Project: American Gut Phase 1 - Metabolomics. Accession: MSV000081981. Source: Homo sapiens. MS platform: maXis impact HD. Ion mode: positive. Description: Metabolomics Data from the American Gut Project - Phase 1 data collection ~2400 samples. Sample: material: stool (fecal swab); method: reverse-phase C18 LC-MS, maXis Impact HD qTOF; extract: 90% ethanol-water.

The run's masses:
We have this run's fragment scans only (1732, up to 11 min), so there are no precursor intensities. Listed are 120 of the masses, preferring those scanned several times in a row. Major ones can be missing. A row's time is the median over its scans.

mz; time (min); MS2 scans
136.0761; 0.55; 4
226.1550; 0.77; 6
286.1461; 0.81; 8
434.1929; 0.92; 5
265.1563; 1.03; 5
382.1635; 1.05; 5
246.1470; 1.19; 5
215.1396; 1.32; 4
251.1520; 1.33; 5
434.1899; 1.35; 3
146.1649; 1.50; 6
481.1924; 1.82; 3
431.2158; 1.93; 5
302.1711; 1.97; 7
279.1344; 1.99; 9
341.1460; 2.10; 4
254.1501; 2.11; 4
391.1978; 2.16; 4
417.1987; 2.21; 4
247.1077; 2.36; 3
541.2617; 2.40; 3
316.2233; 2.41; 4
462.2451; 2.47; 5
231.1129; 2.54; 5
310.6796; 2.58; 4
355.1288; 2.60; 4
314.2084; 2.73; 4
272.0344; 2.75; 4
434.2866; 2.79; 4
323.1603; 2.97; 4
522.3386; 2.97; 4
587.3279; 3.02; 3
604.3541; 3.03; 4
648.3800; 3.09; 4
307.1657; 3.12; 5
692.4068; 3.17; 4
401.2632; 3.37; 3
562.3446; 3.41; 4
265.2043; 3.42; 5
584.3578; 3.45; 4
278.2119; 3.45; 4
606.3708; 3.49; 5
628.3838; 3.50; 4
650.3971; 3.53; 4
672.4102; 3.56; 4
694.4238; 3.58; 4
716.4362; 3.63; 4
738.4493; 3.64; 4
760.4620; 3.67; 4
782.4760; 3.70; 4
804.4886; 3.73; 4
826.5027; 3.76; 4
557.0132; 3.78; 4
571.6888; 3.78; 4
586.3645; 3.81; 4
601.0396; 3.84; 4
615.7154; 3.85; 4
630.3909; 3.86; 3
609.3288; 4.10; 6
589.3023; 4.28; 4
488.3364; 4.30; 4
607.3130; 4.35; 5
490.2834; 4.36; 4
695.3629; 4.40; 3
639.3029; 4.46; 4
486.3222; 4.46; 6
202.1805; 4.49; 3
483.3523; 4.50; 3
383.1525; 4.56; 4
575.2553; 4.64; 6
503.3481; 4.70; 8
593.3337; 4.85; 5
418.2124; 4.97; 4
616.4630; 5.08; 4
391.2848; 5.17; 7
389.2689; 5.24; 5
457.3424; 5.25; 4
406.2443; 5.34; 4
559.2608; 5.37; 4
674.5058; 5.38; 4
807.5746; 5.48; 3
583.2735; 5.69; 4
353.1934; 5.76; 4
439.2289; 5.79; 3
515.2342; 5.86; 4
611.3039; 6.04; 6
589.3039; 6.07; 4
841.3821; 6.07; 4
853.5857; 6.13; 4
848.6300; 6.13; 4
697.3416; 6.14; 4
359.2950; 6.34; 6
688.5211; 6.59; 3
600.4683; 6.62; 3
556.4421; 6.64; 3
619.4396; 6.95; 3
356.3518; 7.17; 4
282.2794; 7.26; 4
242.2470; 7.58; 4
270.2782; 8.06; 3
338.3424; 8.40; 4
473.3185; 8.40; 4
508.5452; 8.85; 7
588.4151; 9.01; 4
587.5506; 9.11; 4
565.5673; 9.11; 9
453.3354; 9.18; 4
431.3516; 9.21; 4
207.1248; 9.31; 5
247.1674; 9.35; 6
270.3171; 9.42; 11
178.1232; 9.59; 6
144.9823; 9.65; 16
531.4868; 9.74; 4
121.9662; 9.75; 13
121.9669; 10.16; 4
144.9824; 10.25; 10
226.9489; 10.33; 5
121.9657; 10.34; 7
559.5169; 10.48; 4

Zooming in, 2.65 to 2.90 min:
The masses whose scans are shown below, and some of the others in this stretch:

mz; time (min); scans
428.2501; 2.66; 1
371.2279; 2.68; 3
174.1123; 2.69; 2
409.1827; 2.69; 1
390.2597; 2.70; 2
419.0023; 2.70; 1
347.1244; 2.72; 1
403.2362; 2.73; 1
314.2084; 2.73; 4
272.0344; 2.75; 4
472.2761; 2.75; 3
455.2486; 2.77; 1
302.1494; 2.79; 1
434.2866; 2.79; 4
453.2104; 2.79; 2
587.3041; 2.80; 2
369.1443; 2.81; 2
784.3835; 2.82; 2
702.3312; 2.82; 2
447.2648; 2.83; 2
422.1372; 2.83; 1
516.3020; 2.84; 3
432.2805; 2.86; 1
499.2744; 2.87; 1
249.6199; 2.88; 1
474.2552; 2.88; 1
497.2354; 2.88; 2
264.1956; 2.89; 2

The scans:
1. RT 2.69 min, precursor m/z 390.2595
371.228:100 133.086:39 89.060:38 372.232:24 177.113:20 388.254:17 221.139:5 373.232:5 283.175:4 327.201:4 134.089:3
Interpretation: Fragments with one fitting formula: 133.086 C6H13O3+, 89.060 C4H9O2+. Often a marker: 133.086 (polyethylene glycol unit), 89.060 (polyethylene glycol unit); isomers are possible. No formula scored well. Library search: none.

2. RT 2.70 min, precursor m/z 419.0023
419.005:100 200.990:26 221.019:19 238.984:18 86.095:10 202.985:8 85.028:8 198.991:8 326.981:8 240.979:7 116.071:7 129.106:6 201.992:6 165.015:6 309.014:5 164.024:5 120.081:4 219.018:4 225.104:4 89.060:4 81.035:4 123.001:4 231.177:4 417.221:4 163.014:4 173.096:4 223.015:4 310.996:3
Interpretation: Fragments with one fitting formula: 120.081 C8H10N+, 116.071 C5H10NO2+, 89.060 C4H9O2+, 85.028 C4H5O2+. Often a marker: 120.081 (phenylalanine immonium), 89.060 (polyethylene glycol unit); isomers are possible. No formula scored well. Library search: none.

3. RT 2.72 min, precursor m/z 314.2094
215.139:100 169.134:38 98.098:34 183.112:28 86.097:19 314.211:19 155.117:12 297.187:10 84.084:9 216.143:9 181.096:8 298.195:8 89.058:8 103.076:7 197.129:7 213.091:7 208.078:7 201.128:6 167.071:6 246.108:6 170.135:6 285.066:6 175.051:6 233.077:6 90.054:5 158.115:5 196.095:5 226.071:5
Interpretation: Tentative composition C15H28N3O4+. The call may need more than this one scan.
Structure candidates for C15H27N3O4 [M+H]+, most likely first:
  Pro-Val-Val, CC(C)C(NC(=O)C(NC(=O)C1CCCN1)C(C)C)C(=O)O (0.28)
  Val-Pro-Val, CC(C)C(N)C(=O)N1CCCC1C(=O)NC(C(=O)O)C(C)C (0.03)
  not listed (0.69)
Annotated peaks:
  m/z 314.211 precursor
  m/z 215.139 C10H19N2O3+ (loss of C5H9NO)
  m/z 201.128 C14H17O+
  m/z 197.129 C10H17N2O2+ (loss of C5H11NO2)
  m/z 169.134 C9H17N2O+ (loss of C6H11NO3)
  m/z 167.071 C9H11O3+ (loss of C6H17N3O)
  m/z 103.076 C5H11O2+
  m/z 86.097 C5H12N+

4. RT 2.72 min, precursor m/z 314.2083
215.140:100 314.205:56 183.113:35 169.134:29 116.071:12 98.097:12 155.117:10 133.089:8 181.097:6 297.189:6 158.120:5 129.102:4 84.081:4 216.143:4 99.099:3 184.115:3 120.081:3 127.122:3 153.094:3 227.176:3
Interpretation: Fragments with one fitting formula: 169.134 C9H17N2O+, 116.071 C5H10NO2+, 98.097 C6H12N+. Formula candidates: C15H28N3O4+ 0.10. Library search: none.

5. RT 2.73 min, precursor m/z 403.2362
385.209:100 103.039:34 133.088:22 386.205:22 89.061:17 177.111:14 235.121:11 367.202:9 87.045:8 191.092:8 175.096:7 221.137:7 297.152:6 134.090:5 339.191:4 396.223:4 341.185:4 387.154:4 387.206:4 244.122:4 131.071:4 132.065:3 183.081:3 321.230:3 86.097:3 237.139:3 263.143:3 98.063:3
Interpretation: Probably not a sample metabolite as such: magnesium adduct ion, MgC14H36N4O6Na+.

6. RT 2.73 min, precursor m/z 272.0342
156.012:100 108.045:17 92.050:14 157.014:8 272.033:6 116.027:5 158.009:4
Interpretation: Tentatively sulfamethizole, Cc1nnc(NS(=O)(=O)c2ccc(N)cc2)s1 (C9H10N4O2S2, [M+H]+). What was isolated is the M+1 isotope of that ion.

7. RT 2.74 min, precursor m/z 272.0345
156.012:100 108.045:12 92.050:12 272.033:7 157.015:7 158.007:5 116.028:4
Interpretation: Tentatively sulfamethizole, Cc1nnc(NS(=O)(=O)c2ccc(N)cc2)s1 (C9H10N4O2S2, [M+H]+). What was isolated is the M+1 isotope of that ion.

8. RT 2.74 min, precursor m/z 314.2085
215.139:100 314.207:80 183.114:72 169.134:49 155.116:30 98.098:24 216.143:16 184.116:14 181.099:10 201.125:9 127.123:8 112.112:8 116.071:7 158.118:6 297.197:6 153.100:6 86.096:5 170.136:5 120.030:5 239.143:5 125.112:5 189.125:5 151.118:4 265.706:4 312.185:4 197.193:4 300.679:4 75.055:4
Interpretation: Tentative composition C15H28N3O4+. The call may need more than this one scan.
Annotated peaks:
  m/z 314.207 precursor
  m/z 215.139 C10H19N2O3+ (loss of C5H9NO)
  m/z 189.125 C8H17N2O3+ (loss of C7H11NO)
  m/z 183.114 C9H15N2O2+ (loss of C6H13NO2)
  m/z 169.134 C9H17N2O+ (loss of C6H11NO3)
  m/z 158.118 C8H16NO2+ (loss of C7H12N2O2)
  m/z 127.123 C7H15N2+ (loss of C8H13NO4)
  m/z 116.071 C5H10NO2+ (loss of C10H18N2O2)
  m/z 112.112 C7H14N+
  m/z 86.096 C5H12N+

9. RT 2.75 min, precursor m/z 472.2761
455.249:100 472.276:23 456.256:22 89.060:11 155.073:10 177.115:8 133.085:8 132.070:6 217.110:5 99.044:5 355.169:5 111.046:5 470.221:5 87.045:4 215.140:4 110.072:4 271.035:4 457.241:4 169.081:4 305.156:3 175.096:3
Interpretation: Likely formula C20H38O11 ([M+NH4]+, ion C20H42NO11+).
Annotated peaks:
  m/z 472.276 precursor
  m/z 455.249 C20H39O11+ (loss of NH3)
  m/z 133.085 C6H13O3+
  m/z 99.044 C5H7O2+
  m/z 89.060 C4H9O2+
  m/z 87.045 C4H7O2+

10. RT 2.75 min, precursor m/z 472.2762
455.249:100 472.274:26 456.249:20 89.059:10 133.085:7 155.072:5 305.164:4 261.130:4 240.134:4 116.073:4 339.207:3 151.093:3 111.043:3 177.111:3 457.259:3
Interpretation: Mass differences fit NH3 to 455.249. Fragments with one fitting formula: 89.059 C4H9O2+. No formula scored well. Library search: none.

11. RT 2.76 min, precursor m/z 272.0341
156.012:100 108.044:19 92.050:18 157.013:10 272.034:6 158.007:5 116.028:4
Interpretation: Tentatively sulfamethizole, Cc1nnc(NS(=O)(=O)c2ccc(N)cc2)s1 (C9H10N4O2S2, [M+H]+). What was isolated is the M+1 isotope of that ion.

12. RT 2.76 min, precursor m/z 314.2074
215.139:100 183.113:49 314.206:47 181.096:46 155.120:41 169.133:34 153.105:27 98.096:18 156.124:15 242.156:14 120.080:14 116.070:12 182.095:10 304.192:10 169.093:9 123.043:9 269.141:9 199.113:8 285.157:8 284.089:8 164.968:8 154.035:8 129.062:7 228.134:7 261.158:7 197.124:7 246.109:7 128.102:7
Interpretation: Tentative composition C15H28N3O4+.
Structure candidates for C15H27N3O4 [M+H]+, most likely first:
  Val-Pro-Val, CC(C)C(N)C(=O)N1CCCC1C(=O)NC(C(=O)O)C(C)C (0.21)
  CC(CC(=O)O)NC(=O)C1CCCCN1C(=O)C(N)C(C)C (0.04)
  not listed (0.75)
Annotated peaks:
  m/z 314.206 precursor
  m/z 228.134 C10H18N3O3+ (loss of C5H10O)
  m/z 215.139 C10H19N2O3+ (loss of C5H9NO)
  m/z 183.113 C9H15N2O2+ (loss of C6H13NO2)
  m/z 182.095 C10H14O3+•
  m/z 169.133 C9H17N2O+ (loss of C6H11NO3)
  m/z 116.070 C5H10NO2+ (loss of C10H18N2O2)
  m/z 98.096 C6H12N+

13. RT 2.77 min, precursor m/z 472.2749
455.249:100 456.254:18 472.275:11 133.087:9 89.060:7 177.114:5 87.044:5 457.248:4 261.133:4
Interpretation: Likely formula C20H38O11 ([M+NH4]+, ion C20H42NO11+).
Annotated peaks:
  m/z 472.275 precursor
  m/z 455.249 C20H39O11+ (loss of NH3)
  m/z 133.087 C6H13O3+
  m/z 89.060 C4H9O2+
  m/z 87.044 C4H7O2+

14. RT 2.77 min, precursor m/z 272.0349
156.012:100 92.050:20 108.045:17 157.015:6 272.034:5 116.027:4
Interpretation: Tentative composition C12H11NNaO3S+.
Structure candidates for C12H11NO3S [M+Na]+, most likely first:
  phenyl 4-aminobenzenesulfonate, Nc1ccc(S(=O)(=O)Oc2ccccc2)cc1 (0.42)
  not listed (0.58)
Annotated peaks:
  m/z 272.034 precursor
  m/z 156.012 C6H6NO2S+ (loss of C6H5NaO)
  m/z 108.045 C6H6NO+ (loss of C6H5NaO2S)
  m/z 92.050 C6H6N+ (loss of C6H5NaO3S)

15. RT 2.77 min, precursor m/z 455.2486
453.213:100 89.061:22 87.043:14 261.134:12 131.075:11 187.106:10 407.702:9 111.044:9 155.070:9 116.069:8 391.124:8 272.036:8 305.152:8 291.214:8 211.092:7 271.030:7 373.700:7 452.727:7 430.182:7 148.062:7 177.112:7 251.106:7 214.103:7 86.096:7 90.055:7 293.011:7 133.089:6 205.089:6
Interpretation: Elutes with scan 9, and together they fit one molecule, C20H38O11, as [M+NH4]+ there and [M+H]+ here. The ion is then C20H39O11+.

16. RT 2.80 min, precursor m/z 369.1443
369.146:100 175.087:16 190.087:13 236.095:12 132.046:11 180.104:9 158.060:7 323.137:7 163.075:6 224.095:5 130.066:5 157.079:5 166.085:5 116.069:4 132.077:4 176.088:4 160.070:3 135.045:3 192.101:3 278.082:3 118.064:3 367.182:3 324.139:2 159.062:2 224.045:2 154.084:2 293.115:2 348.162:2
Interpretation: Likely formula C20H20N2O5 ([M+H]+, ion C20H21N2O5+).

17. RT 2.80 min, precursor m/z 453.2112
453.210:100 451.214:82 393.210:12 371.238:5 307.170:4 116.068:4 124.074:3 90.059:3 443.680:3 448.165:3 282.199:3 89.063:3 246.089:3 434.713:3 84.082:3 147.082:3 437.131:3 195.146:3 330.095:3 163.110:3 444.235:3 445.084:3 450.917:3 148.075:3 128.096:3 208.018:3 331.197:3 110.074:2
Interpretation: Tentative composition C24H31F2O6+. This scan alone may not settle the call.

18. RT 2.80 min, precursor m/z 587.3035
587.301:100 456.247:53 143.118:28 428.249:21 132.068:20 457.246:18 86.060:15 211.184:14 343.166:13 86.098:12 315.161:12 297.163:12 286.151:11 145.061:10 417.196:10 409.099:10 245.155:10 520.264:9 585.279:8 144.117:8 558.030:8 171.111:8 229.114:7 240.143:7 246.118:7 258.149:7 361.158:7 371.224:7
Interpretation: Fragments with one fitting formula: 145.061 C5H9N2O3+, 86.060 C4H8NO+. No formula scored well. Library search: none.

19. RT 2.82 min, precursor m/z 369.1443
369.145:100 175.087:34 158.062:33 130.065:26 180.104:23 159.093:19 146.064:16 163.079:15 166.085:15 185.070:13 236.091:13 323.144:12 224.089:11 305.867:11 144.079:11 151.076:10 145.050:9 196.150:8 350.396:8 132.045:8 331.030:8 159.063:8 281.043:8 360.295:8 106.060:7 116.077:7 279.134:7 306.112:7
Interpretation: Tentative composition C20H21N2O5+. This scan alone may not settle the call.

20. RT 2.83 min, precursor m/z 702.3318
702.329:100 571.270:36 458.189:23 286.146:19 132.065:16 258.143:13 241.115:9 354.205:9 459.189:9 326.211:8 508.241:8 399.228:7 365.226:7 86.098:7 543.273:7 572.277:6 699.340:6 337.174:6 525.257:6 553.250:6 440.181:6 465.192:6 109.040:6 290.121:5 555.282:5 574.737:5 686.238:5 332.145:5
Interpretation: Likely formula C29H47N7O13 ([M+H]+, ion C29H48N7O13+). This scan alone may not settle the call.
Annotated peaks:
  m/z 702.329 precursor
  m/z 572.277 C21H42N5O13+ (loss of C8H6N2)
  m/z 459.189 C21H31O11+
  m/z 440.181 C20H28N2O9+•
  m/z 399.228 C23H31N2O4+
  m/z 286.146 C17H20NO3+
  m/z 258.143 C9H18N6O3+•
  m/z 241.115 C6H17N4O6+
  m/z 109.040 C5H5N2O+

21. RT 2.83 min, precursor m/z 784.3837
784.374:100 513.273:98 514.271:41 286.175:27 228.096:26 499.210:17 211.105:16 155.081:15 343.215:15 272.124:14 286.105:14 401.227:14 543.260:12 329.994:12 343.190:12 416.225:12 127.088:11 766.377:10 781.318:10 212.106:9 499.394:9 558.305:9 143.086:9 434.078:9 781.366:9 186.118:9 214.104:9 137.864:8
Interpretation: Mass differences fit H2O to 766.377. Fragments with one fitting formula: 143.086 C11H11+. No formula scored well. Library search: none.

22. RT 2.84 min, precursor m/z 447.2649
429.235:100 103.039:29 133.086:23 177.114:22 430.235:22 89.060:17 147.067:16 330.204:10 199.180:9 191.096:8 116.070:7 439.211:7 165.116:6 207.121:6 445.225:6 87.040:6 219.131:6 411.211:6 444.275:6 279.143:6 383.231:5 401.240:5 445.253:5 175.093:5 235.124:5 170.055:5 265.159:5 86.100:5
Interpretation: Fragments with one fitting formula: 116.070 C5H10NO2+, 103.039 C4H7O3+, 89.060 C4H9O2+. Often a marker: 89.060 (polyethylene glycol unit); isomers are possible. No formula scored well. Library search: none.

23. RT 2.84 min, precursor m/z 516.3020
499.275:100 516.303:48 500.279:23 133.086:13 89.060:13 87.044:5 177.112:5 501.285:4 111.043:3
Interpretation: Likely formula C22H42O12 ([M+NH4]+, ion C22H46NO12+).
Structure candidates for C22H42O12 [M+NH4]+, most likely first:
  OCCOCCOCCOCCOC1COC2C(OCCOCCOCCOCCO)COC12 (0.46)
  O=C(CCCCC(=O)OCCOCCOCCOCCO)OCCOCCOCCOCCO (0.07)
  not listed (0.47)
Annotated peaks:
  m/z 516.303 precursor
  m/z 499.275 C22H43O12+ (loss of NH3)
  m/z 177.112 C8H17O4+
  m/z 133.086 C6H13O3+
  m/z 89.060 C4H9O2+
  m/z 87.044 C4H7O2+

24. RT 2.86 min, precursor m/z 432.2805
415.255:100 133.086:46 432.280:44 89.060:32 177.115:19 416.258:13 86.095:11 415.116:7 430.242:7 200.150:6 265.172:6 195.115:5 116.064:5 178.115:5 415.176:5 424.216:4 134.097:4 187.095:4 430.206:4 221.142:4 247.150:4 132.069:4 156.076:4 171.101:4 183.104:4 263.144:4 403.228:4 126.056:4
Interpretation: Tentatively Nonaethylene glycol, OCCOCCOCCOCCOCCOCCOCCOCCOCCO (C18H38O10, [M+NH4]+). Another ion of the same compound would help confirm this.
Annotated peaks:
  m/z 432.280 precursor
  m/z 415.255 C18H39O10+ (loss of NH3)
  m/z 177.115 C11H15NO+•
  m/z 133.086 C6H13O3+
  m/z 89.060 C4H9O2+

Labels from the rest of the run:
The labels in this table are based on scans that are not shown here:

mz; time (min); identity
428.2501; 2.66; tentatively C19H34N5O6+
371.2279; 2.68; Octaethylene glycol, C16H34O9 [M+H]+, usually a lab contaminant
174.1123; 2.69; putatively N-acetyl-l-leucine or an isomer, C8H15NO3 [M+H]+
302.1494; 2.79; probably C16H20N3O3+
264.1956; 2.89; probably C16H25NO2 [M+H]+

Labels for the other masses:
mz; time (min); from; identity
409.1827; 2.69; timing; probably [M+K]+ of the molecule that gives 371.2279 (Octaethylene glycol), usually a lab contaminant
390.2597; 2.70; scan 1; not assigned
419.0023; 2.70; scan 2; not assigned
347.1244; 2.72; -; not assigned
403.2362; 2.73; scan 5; probably a magnesium adduct ion
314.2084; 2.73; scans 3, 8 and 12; tentatively C15H28N3O4+
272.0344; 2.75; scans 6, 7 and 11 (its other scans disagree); perhaps an isotope peak of C9H11N4O2S2+
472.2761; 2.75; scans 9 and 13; probably C20H38O11 [M+NH4]+
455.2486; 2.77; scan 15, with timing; probably [M+H]+ of the molecule that gives 472.2761 (C20H38O11)
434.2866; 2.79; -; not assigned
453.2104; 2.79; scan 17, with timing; tentatively C24H31F2O6+, though it may just be [M+K]+ of the molecule that gives 432.2805 (tentatively Nonaethylene glycol), usually a lab contaminant
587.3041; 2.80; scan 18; not assigned
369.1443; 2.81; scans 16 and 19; probably C20H20N2O5 [M+H]+
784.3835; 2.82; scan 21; not assigned
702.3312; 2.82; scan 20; probably C29H47N7O13 [M+H]+
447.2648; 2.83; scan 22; not assigned
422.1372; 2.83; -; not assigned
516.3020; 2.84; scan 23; probably C22H42O12 [M+NH4]+
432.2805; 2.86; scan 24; tentatively Nonaethylene glycol, C18H38O10 [M+NH4]+, usually a lab contaminant
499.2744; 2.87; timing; probably [M+H]+ of the molecule that gives 516.3020 (C22H42O12)
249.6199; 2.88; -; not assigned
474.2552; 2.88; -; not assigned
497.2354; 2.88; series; probably an ethoxylated polymer, one of a series 44.026 Da apart in neutral mass

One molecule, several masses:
- At 2.68 min, 2 masses probably come from one molecule, Octaethylene glycol (C16H34O9), usually a lab contaminant: 371.2279 [M+H]+ and 409.1827 [M+K]+.
- At 2.75 min, 2 masses probably come from one molecule, C20H38O11: 472.2761 [M+NH4]+ and 455.2486 [M+H]+.
- At 2.84 min, 2 masses probably come from one molecule, C22H42O12: 516.3020 [M+NH4]+ and 499.2744 [M+H]+.